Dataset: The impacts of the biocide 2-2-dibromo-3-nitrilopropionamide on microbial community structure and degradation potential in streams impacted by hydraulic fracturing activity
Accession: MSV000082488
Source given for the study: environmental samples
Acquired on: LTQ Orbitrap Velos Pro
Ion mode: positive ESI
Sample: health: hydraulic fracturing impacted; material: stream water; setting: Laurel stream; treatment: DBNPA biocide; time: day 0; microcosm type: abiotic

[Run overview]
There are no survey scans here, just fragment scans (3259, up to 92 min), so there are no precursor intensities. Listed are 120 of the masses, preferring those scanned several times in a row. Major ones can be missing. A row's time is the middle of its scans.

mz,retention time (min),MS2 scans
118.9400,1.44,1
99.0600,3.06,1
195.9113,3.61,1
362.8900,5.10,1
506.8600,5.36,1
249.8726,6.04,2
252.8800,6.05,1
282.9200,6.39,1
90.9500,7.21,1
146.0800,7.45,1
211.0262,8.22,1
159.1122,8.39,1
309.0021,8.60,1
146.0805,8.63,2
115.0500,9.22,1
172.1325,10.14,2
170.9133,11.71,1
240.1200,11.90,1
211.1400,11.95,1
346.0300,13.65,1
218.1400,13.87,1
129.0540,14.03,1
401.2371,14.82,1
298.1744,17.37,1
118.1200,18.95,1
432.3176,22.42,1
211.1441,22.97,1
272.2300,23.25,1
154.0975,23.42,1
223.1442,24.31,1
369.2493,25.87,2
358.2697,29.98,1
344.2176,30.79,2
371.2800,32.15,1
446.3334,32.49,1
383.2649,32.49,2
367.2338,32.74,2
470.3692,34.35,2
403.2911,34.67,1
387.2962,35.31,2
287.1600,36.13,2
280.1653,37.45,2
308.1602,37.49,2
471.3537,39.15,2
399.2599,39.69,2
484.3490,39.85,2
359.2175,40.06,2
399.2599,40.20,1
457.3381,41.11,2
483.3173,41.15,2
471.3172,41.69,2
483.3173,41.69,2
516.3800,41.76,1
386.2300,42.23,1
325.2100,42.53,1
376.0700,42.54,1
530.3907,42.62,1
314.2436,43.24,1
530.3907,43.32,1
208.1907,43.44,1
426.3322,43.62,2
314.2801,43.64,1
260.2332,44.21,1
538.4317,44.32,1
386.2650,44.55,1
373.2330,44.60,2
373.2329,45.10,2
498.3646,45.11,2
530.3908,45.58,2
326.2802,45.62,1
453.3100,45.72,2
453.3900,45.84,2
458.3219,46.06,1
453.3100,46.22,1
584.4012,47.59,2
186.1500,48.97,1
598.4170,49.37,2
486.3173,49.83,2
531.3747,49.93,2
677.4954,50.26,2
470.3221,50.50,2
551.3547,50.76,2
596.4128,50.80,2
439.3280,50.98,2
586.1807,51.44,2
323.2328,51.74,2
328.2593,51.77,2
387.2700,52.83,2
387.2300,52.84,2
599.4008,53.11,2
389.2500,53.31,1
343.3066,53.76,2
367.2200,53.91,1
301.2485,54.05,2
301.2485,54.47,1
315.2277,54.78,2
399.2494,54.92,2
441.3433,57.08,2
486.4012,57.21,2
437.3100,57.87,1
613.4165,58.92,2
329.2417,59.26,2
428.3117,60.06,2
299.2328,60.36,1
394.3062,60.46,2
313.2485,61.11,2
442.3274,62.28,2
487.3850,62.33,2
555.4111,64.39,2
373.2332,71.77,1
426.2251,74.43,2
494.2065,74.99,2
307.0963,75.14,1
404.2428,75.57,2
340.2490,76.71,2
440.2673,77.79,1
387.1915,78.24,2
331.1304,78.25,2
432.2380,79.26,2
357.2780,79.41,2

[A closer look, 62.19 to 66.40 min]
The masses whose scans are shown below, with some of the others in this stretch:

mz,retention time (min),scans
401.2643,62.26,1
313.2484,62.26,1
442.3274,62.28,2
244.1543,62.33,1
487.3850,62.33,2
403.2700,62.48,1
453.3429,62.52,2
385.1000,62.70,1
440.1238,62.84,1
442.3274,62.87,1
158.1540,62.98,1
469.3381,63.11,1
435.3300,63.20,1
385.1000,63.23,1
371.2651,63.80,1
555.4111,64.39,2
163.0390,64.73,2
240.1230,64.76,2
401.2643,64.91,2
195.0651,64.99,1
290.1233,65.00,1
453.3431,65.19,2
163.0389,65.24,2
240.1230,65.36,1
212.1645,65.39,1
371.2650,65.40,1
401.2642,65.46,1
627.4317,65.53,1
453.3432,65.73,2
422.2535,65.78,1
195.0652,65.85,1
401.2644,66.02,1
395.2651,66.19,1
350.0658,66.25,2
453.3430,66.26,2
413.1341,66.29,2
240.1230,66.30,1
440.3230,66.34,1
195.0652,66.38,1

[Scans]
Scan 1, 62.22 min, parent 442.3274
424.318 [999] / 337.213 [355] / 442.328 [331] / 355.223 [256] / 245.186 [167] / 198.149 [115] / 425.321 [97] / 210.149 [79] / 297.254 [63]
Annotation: C23H44N3O5+; most likely C23H43N3O5 as [M+H]+. No structure assigned. Confidence 0.95. Class: Fatty Acyls.
Assigned peaks: 442.328: C23H44N3O5+ (precursor) | 424.318: C23H42N3O4+ (loss of H2O) | 355.223: C18H31N2O5+ (loss of C5H13N) | 297.254: C17H33N2O2+ | 245.186: C12H25N2O3+ | 210.149: C12H20NO2+ | 198.149: C11H20NO2+

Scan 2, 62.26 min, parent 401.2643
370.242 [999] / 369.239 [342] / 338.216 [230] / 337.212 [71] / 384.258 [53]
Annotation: Best ion formula, uncertain: C20H37N2O6+. Some main peaks are unassigned, so the spectrum may be mixed.

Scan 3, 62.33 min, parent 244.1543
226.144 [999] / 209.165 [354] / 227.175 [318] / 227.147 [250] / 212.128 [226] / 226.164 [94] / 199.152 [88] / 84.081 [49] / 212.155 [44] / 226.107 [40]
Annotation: Best ion formula, uncertain: C12H22NO4+. Confidence 0.74.
Assigned peaks: 226.144: C12H20NO3+ (loss of H2O) | 212.128: C11H18NO3+ (loss of CH4O) | 84.081: C5H10N+

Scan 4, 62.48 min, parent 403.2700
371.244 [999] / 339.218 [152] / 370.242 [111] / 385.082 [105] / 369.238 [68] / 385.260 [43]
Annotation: Neutral losses: CH4O to 371.244. Ranked ion formulas (unconfirmed): C21H39O7+ 0.72; C22H35N4O3+ 0.11. Top candidate: [M+H]+ of C21H38O7. Under C21H39O7+: fragments: 385.260 C21H37O6+, 371.244 C20H35O6+, 339.218 C19H31O5+.

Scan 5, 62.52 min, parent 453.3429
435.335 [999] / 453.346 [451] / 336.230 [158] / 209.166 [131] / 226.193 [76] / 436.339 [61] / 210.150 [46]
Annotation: Tentatively O=C1CCCCC(=O)NCCCCCCNC(=O)CCCCC(=O)NCCCCCCN1 (C24H44N4O4, [M+H]+). Confidence 0.65. Class: Lactams.
Assigned peaks: 453.346: C24H45N4O4+ (precursor) | 435.335: C24H43N4O3+ (loss of H2O) | 210.150: C12H20NO2+ | 209.166: C12H21N2O+
Structure candidates for C24H44N4O4 [M+H]+, most likely first: O=C1CCCCC(=O)NCCCCCCNC(=O)CCCCC(=O)NCCCCCCN1 0.65 | O=C1CCCCCNC(=O)CCCCCNC(=O)CCCCCNC(=O)CCCCCN1 0.08 | none of these 0.27

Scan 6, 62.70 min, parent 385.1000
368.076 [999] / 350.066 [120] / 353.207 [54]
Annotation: Best ion formula, uncertain: C19H17N2O7+. Confidence 0.63.
Assigned peaks: 368.076: C19H14NO7+ (loss of NH3) | 350.066: C19H12NO6+ (loss of H2O + NH3)
Structure candidates for C19H16N2O7 [M+H]+, most likely first: NC(=O)C1=C(O)C2(O)C(=O)c3c(cc4cccc(O)c4c3O)CC2C(N)C1=O 0.22 | none of these 0.78

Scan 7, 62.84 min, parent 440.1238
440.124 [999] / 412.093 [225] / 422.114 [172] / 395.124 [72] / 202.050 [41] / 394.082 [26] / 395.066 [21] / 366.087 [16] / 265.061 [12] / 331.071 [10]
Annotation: C25H18N3O5+; most likely C25H17N3O5 as [M+H]+. No structure assigned. Confidence 0.92.
Assigned peaks: 440.124: C25H18N3O5+ (precursor) | 422.114: C25H16N3O4+ (loss of H2O) | 412.093: C23H14N3O5+ (loss of C2H4) | 395.124: C24H17N3O3+• | 394.082: C23H12N3O4+ (loss of C2H6O) | 366.087: C22H12N3O3+ (loss of C3H6O2) | 331.071: C19H11N2O4+ | 265.061: C15H9N2O3+ | 202.050: C11H8NO3+

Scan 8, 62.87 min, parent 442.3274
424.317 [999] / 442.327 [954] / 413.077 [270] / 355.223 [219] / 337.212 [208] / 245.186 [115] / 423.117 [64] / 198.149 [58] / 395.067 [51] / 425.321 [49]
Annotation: C23H44N3O5+; most likely C23H43N3O5 as [M+H]+. No structure assigned. Confidence 0.93.
Assigned peaks: 442.327: C23H44N3O5+ (precursor) | 424.317: C23H42N3O4+ (loss of H2O) | 355.223: C18H31N2O5+ (loss of C5H13N) | 245.186: C12H25N2O3+ | 198.149: C11H20NO2+

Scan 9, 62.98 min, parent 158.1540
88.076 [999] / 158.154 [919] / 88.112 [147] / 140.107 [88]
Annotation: Best ion formula, uncertain: C9H20NO+. This scan alone may not settle the call. Confidence 0.71.
Assigned peaks: 158.154: C9H20NO+ (precursor) | 88.112: C5H14N+ (loss of C4H6O) | 88.076: C4H10NO+ (loss of C5H10)

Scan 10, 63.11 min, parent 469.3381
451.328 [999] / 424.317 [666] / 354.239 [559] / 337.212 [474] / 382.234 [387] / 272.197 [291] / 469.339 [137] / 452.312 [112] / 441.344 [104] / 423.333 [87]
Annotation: C24H45N4O5+; most likely C24H44N4O5 as [M+H]+. No structure assigned. Confidence 0.85. Class: Carboxylic acids and derivatives.
Assigned peaks: 469.339: C24H45N4O5+ (precursor) | 452.312: C24H42N3O5+ (loss of NH3) | 451.328: C24H43N4O4+ (loss of H2O) | 441.344: C23H45N4O4+ (loss of CO) | 424.317: C23H42N3O4+ (loss of CH3NO) | 423.333: C23H43N4O3+ (loss of CH2O2) | 382.234: C19H32N3O5+ (loss of C5H13N) | 354.239: C18H32N3O4+ | 337.212: C18H29N2O4+ | 272.197: C13H26N3O3+

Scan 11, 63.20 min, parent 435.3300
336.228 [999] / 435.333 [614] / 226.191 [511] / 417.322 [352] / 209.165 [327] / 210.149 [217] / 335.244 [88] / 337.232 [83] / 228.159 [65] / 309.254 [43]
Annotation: Ranked ion formulas (unconfirmed): C24H43N4O3+ 0.09.

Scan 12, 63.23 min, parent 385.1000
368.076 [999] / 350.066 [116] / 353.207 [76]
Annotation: Ranked ion formulas (unconfirmed): C19H17N2O7+ 0.47; C14H22KN2O8+ 0.23.

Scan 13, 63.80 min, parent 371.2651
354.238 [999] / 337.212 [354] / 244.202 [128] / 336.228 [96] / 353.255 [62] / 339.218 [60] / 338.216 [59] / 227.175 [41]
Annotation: Tentatively N'-[6-[(6-amino-6-oxohexanoyl)amino]hexyl]hexanediamide, NC(=O)CCCCC(=O)NCCCCCCNC(=O)CCCCC(N)=O or a related isomer (C18H34N4O4, [M+H]+). Confidence 0.50.
Assigned peaks: 354.238: C18H32N3O4+ (loss of NH3) | 353.255: C18H33N4O3+ (loss of H2O) | 336.228: C18H30N3O3+ (loss of H2O + NH3) | 244.202: C12H26N3O2+ | 227.175: C12H23N2O2+
Structure candidates for C18H34N4O4 [M+H]+, most likely first: N'-[6-[(6-amino-6-oxohexanoyl)amino]hexyl]hexanediamide, NC(=O)CCCCC(=O)NCCCCCCNC(=O)CCCCC(N)=O 0.23 | none of these 0.77

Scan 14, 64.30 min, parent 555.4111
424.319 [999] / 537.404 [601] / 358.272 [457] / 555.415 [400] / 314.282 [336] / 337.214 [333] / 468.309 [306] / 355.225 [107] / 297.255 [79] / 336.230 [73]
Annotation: C29H55N4O6+; most likely C29H54N4O6 as [M+H]+. No structure assigned. Confidence 0.98.
Assigned peaks: 555.415: C29H55N4O6+ (precursor) | 537.404: C29H53N4O5+ (loss of H2O) | 468.309: C24H42N3O6+ (loss of C5H13N) | 355.225: C18H31N2O5+ | 337.214: C18H29N2O4+ | 297.255: C17H33N2O2+

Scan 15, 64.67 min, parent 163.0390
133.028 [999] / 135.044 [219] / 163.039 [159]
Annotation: C9H7O3+; most likely C9H6O3 as [M+H]+. No structure assigned. Confidence 0.75.
Assigned peaks: 163.039: C9H7O3+ (precursor) | 135.044: C8H7O2+ (loss of CO) | 133.028: C8H5O2+ (loss of CH2O)
Structure candidates for C9H6O3 [M+H]+, most likely first: 4-Methylphthalic anhydride, Cc1ccc2c(c1)C(=O)OC2=O 0.07 | 1a,7b-dihydrooxireno[2,3-c]isochromen-3-one, O=C1OC2OC2c2ccccc21 0.05 | none of these 0.88

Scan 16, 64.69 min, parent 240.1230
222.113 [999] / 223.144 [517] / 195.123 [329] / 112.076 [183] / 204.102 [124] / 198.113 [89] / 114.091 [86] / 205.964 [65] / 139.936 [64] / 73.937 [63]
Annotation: Best ion formula, uncertain: C12H18NO4+. This spectrum alone may not be enough to confirm it. Confidence 0.74.
Assigned peaks: 222.113: C12H16NO3+ (loss of H2O) | 204.102: C12H14NO2+ (loss of 2 H2O) | 198.113: C10H16NO3+ (loss of C2H2O) | 114.091: C6H12NO+ | 112.076: C6H10NO+

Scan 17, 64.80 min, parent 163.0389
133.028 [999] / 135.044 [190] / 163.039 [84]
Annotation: Composition C9H7O3+; not identified further. Confidence 0.97.
Assigned peaks: 163.039: C9H7O3+ (precursor) | 135.044: C8H7O2+ (loss of CO) | 133.028: C8H5O2+ (loss of CH2O)

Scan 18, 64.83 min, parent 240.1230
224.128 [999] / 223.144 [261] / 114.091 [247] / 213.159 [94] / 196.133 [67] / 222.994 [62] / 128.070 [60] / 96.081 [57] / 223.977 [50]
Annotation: Best ion formula, uncertain: C12H18NO4+.

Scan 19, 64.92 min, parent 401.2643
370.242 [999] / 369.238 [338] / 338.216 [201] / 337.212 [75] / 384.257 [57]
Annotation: Best ion formula, uncertain: C20H37N2O6+. Some main peaks are unassigned, so the spectrum may be mixed.

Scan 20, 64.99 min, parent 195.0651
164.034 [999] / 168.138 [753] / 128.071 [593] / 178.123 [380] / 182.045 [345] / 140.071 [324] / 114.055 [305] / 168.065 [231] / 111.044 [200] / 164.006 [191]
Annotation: By mass alone: 114.055 C5H8NO2+.

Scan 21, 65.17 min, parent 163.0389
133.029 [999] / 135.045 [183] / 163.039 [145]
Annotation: C9H7O3+; most likely C9H6O3 as [M+H]+. No structure assigned. Confidence 0.83.
Assigned peaks: 163.039: C9H7O3+ (precursor) | 135.045: C8H7O2+ (loss of CO) | 133.029: C8H5O2+ (loss of CH2O)
Structure candidates, most likely first: 2-ethynyl-5-methoxycyclohexa-2,5-diene-1,4-dione, C#CC1=CC(=O)C(OC)=CC1=O as [M+H]+ 0.17 | 1aH-oxireno[2,3-b][1]benzofuran-6b-carbaldehyde, O=CC12OC1Oc1ccccc12 as [M+H]+ 0.12 | 3-hydroxy-4-methoxy-3H-2-benzofuran-1-one, COc1cccc2c1C(O)OC2=O as [M+H-H2O]+ 0.11 | 3-oxo-1H-2-benzofuran-1-carbaldehyde, O=CC1OC(=O)c2ccccc21 as [M+H]+ 0.04 | none of these 0.56

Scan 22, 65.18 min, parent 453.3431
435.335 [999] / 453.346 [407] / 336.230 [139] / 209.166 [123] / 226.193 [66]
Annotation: Tentatively O=C1CCCCC(=O)NCCCCCCNC(=O)CCCCC(=O)NCCCCCCN1 (C24H44N4O4, [M+H]+). Confidence 0.65. Class: Lactams.
Assigned peaks: 453.346: C24H45N4O4+ (precursor) | 435.335: C24H43N4O3+ (loss of H2O) | 209.166: C12H21N2O+
Structure candidates for C24H44N4O4 [M+H]+, most likely first: O=C1CCCCC(=O)NCCCCCCNC(=O)CCCCC(=O)NCCCCCCN1 0.65 | O=C1CCCCCNC(=O)CCCCCNC(=O)CCCCCNC(=O)CCCCCN1 0.08 | none of these 0.27

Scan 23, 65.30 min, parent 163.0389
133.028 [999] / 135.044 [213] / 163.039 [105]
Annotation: Composition C9H7O3+; not identified further. Confidence 0.97.
Assigned peaks: 163.039: C9H7O3+ (precursor) | 135.044: C8H7O2+ (loss of CO) | 133.028: C8H5O2+ (loss of CH2O)

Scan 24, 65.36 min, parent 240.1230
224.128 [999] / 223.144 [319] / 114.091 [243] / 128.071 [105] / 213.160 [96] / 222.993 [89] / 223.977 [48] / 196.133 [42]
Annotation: Best ion formula, uncertain: C12H18NO4+.

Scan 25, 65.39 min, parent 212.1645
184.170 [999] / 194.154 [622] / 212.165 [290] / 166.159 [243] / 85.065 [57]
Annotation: Composition C12H22NO2+; not identified further. Confidence 0.99.
Assigned peaks: 212.165: C12H22NO2+ (precursor) | 194.154: C12H20NO+ (loss of H2O) | 184.170: C11H22NO+ (loss of CO) | 166.159: C11H20N+ (loss of CH2O2) | 85.065: C5H9O+

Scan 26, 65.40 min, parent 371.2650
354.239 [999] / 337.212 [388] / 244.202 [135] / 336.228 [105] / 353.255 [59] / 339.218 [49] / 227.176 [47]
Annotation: Tentatively N'-[6-[(6-amino-6-oxohexanoyl)amino]hexyl]hexanediamide, NC(=O)CCCCC(=O)NCCCCCCNC(=O)CCCCC(N)=O or a related isomer (C18H34N4O4, [M+H]+). Confidence 0.50.
Assigned peaks: 354.239: C18H32N3O4+ (loss of NH3) | 353.255: C18H33N4O3+ (loss of H2O) | 336.228: C18H30N3O3+ (loss of H2O + NH3) | 244.202: C12H26N3O2+ | 227.176: C12H23N2O2+
Structure candidates for C18H34N4O4 [M+H]+, most likely first: N'-[6-[(6-amino-6-oxohexanoyl)amino]hexyl]hexanediamide, NC(=O)CCCCC(=O)NCCCCCCNC(=O)CCCCC(N)=O 0.23 | none of these 0.77

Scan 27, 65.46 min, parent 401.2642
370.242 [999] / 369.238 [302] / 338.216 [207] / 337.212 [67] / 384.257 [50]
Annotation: Best ion formula, uncertain: C20H37N2O6+. Some main peaks are unassigned, so the spectrum may be mixed.

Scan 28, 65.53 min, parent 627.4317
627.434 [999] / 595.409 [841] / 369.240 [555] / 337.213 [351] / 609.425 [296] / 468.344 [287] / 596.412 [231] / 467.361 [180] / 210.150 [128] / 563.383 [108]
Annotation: C32H59N4O8+; most likely C32H58N4O8 as [M+H]+. No structure assigned. Confidence 0.99. Class: Fatty Acyls.
Assigned peaks: 627.434: C32H59N4O8+ (precursor) | 609.425: C32H57N4O7+ (loss of H2O) | 595.409: C31H55N4O7+ (loss of CH4O) | 563.383: C30H51N4O6+ | 369.240: C19H33N2O5+ | 337.213: C18H29N2O4+ | 210.150: C12H20NO2+
Structure candidates for C32H58N4O8 [M+H]+, most likely first: COC(=O)CCCCC(=O)NCCCCCCNC(=O)CCCCC(=O)NCCCCCCNC(=O)CCCCC(=O)OC (in silico) 0.15 | none of these 0.85

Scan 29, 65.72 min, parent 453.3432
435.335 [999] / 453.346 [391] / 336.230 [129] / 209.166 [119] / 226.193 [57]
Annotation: Tentatively O=C1CCCCC(=O)NCCCCCCNC(=O)CCCCC(=O)NCCCCCCN1 (C24H44N4O4, [M+H]+). Confidence 0.64.
Assigned peaks: 453.346: C24H45N4O4+ (precursor) | 435.335: C24H43N4O3+ (loss of H2O) | 209.166: C12H21N2O+
Structure candidates for C24H44N4O4 [M+H]+, most likely first: O=C1CCCCC(=O)NCCCCCCNC(=O)CCCCC(=O)NCCCCCCN1 0.64 | O=C1CCCCCNC(=O)CCCCCNC(=O)CCCCCNC(=O)CCCCCN1 0.08 | none of these 0.28

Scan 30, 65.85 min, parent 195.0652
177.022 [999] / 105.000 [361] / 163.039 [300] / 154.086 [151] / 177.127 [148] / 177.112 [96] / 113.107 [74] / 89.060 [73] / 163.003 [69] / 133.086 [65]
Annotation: Best ion formula, uncertain: C10H11O4+. Some main peaks are unassigned, so the spectrum may be mixed.

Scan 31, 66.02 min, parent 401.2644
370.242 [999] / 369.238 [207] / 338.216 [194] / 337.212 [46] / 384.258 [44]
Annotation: Best ion formula, uncertain: C20H37N2O6+. Some main peaks are unassigned, so the spectrum may be mixed.

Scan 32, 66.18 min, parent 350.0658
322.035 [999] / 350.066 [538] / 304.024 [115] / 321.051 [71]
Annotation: Neutral losses: C2H4 to 322.035, C2H6O to 304.024.

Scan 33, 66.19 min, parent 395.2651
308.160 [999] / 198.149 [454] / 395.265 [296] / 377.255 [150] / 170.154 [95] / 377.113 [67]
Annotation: Composition C20H35N4O4+; not identified further. Confidence 0.92.
Assigned peaks: 395.265: C20H35N4O4+ (precursor) | 377.255: C20H33N4O3+ (loss of H2O) | 308.160: C15H22N3O4+ (loss of C5H13N) | 198.149: C11H20NO2+ | 170.154: C10H20NO+

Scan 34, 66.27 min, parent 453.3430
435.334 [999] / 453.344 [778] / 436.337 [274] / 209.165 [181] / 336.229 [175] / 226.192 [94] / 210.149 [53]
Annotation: Tentatively O=C1CCCCC(=O)NCCCCCCNC(=O)CCCCC(=O)NCCCCCCN1 (C24H44N4O4, [M+H]+). Confidence 0.65. Class: Lactams.
Assigned peaks: 453.344: C24H45N4O4+ (precursor) | 435.334: C24H43N4O3+ (loss of H2O) | 336.229: C18H30N3O3+ | 226.192: C12H24N3O+ | 210.149: C12H20NO2+ | 209.165: C12H21N2O+
Structure candidates for C24H44N4O4 [M+H]+, most likely first: O=C1CCCCC(=O)NCCCCCCNC(=O)CCCCC(=O)NCCCCCCN1 0.65 | O=C1CCCCCNC(=O)CCCCCNC(=O)CCCCCNC(=O)CCCCCN1 0.08 | none of these 0.27

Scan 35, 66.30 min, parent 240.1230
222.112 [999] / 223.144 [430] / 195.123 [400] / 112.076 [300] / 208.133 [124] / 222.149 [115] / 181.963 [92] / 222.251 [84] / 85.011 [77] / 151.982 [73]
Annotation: Best ion formula, uncertain: C12H18NO4+. This spectrum alone may not be enough to confirm it. Confidence 0.74.
Assigned peaks: 222.112: C12H16NO3+ (loss of H2O) | 112.076: C6H10NO+

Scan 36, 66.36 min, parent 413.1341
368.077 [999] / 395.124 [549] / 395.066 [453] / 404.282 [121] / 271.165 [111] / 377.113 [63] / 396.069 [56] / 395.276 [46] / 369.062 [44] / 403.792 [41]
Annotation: Neutral losses: H2O to 395.124, C2H7N to 368.077.

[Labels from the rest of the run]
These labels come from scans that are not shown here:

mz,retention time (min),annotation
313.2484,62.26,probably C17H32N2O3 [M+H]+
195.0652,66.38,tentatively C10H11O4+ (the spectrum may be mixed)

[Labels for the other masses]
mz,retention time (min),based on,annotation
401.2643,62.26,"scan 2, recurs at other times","tentatively C20H37N2O6+ (the spectrum may be mixed) (perhaps background, or a peak's tail)"
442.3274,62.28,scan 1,probably C23H43N3O5 [M+H]+
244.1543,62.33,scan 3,tentatively C12H22NO4+
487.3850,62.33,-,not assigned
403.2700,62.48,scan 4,not assigned
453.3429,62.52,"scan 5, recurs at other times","tentatively O=C1CCCCC(=O)NCCCCCCNC(=O)CCCCC(=O)NCCCCCCN1, C24H44N4O4 [M+H]+, usually a lab contaminant (perhaps background, or a peak's tail)"
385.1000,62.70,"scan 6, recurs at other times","tentatively C19H17N2O7+ (perhaps background, or a peak's tail)"
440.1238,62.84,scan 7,probably C25H17N3O5 [M+H]+
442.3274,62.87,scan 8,probably C23H43N3O5 [M+H]+
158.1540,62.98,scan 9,tentatively C9H20NO+
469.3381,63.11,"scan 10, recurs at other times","probably C24H44N4O5 [M+H]+ (perhaps background, or a peak's tail)"
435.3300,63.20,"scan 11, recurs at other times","not assigned (perhaps background, or a peak's tail)"
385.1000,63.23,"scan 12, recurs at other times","not assigned (perhaps background, or a peak's tail)"
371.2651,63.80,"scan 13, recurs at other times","tentatively N'-[6-[(6-amino-6-oxohexanoyl)amino]hexyl]hexanediamide or an isomer, C18H34N4O4 [M+H]+, usually a lab contaminant (perhaps background, or a peak's tail)"
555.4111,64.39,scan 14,probably C29H54N4O6 [M+H]+
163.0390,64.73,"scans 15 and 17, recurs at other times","probably C9H6O3 [M+H]+ (perhaps background, or a peak's tail)"
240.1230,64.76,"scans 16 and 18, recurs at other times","tentatively C12H18NO4+ (perhaps background, or a peak's tail)"
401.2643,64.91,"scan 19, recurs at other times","tentatively C20H37N2O6+ (the spectrum may be mixed) (perhaps background, or a peak's tail)"
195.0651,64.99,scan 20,not assigned
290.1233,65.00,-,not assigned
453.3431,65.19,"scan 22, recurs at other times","tentatively O=C1CCCCC(=O)NCCCCCCNC(=O)CCCCC(=O)NCCCCCCN1, C24H44N4O4 [M+H]+, usually a lab contaminant (perhaps background, or a peak's tail)"
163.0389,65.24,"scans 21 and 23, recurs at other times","probably C9H6O3 [M+H]+ (perhaps background, or a peak's tail)"
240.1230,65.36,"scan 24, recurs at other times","tentatively C12H18NO4+ (perhaps background, or a peak's tail)"
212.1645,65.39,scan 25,C12H22NO2+
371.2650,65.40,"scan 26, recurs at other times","tentatively N'-[6-[(6-amino-6-oxohexanoyl)amino]hexyl]hexanediamide or an isomer, C18H34N4O4 [M+H]+, usually a lab contaminant (perhaps background, or a peak's tail)"
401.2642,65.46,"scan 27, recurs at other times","tentatively C20H37N2O6+ (the spectrum may be mixed) (perhaps background, or a peak's tail)"
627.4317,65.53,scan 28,probably C32H58N4O8 [M+H]+
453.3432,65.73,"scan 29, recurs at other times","tentatively O=C1CCCCC(=O)NCCCCCCNC(=O)CCCCC(=O)NCCCCCCN1, C24H44N4O4 [M+H]+, usually a lab contaminant (perhaps background, or a peak's tail)"
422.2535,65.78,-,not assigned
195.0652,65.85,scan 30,tentatively C10H11O4+ (the spectrum may be mixed)
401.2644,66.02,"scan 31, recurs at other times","tentatively C20H37N2O6+ (the spectrum may be mixed) (perhaps background, or a peak's tail)"
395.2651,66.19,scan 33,C20H35N4O4+
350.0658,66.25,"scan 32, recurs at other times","not assigned (perhaps background, or a peak's tail)"
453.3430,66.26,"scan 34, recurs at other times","tentatively O=C1CCCCC(=O)NCCCCCCNC(=O)CCCCC(=O)NCCCCCCN1, C24H44N4O4 [M+H]+, usually a lab contaminant (perhaps background, or a peak's tail)"
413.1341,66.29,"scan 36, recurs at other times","not assigned (perhaps background, or a peak's tail)"
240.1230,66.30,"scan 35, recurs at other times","tentatively C12H18NO4+ (perhaps background, or a peak's tail)"
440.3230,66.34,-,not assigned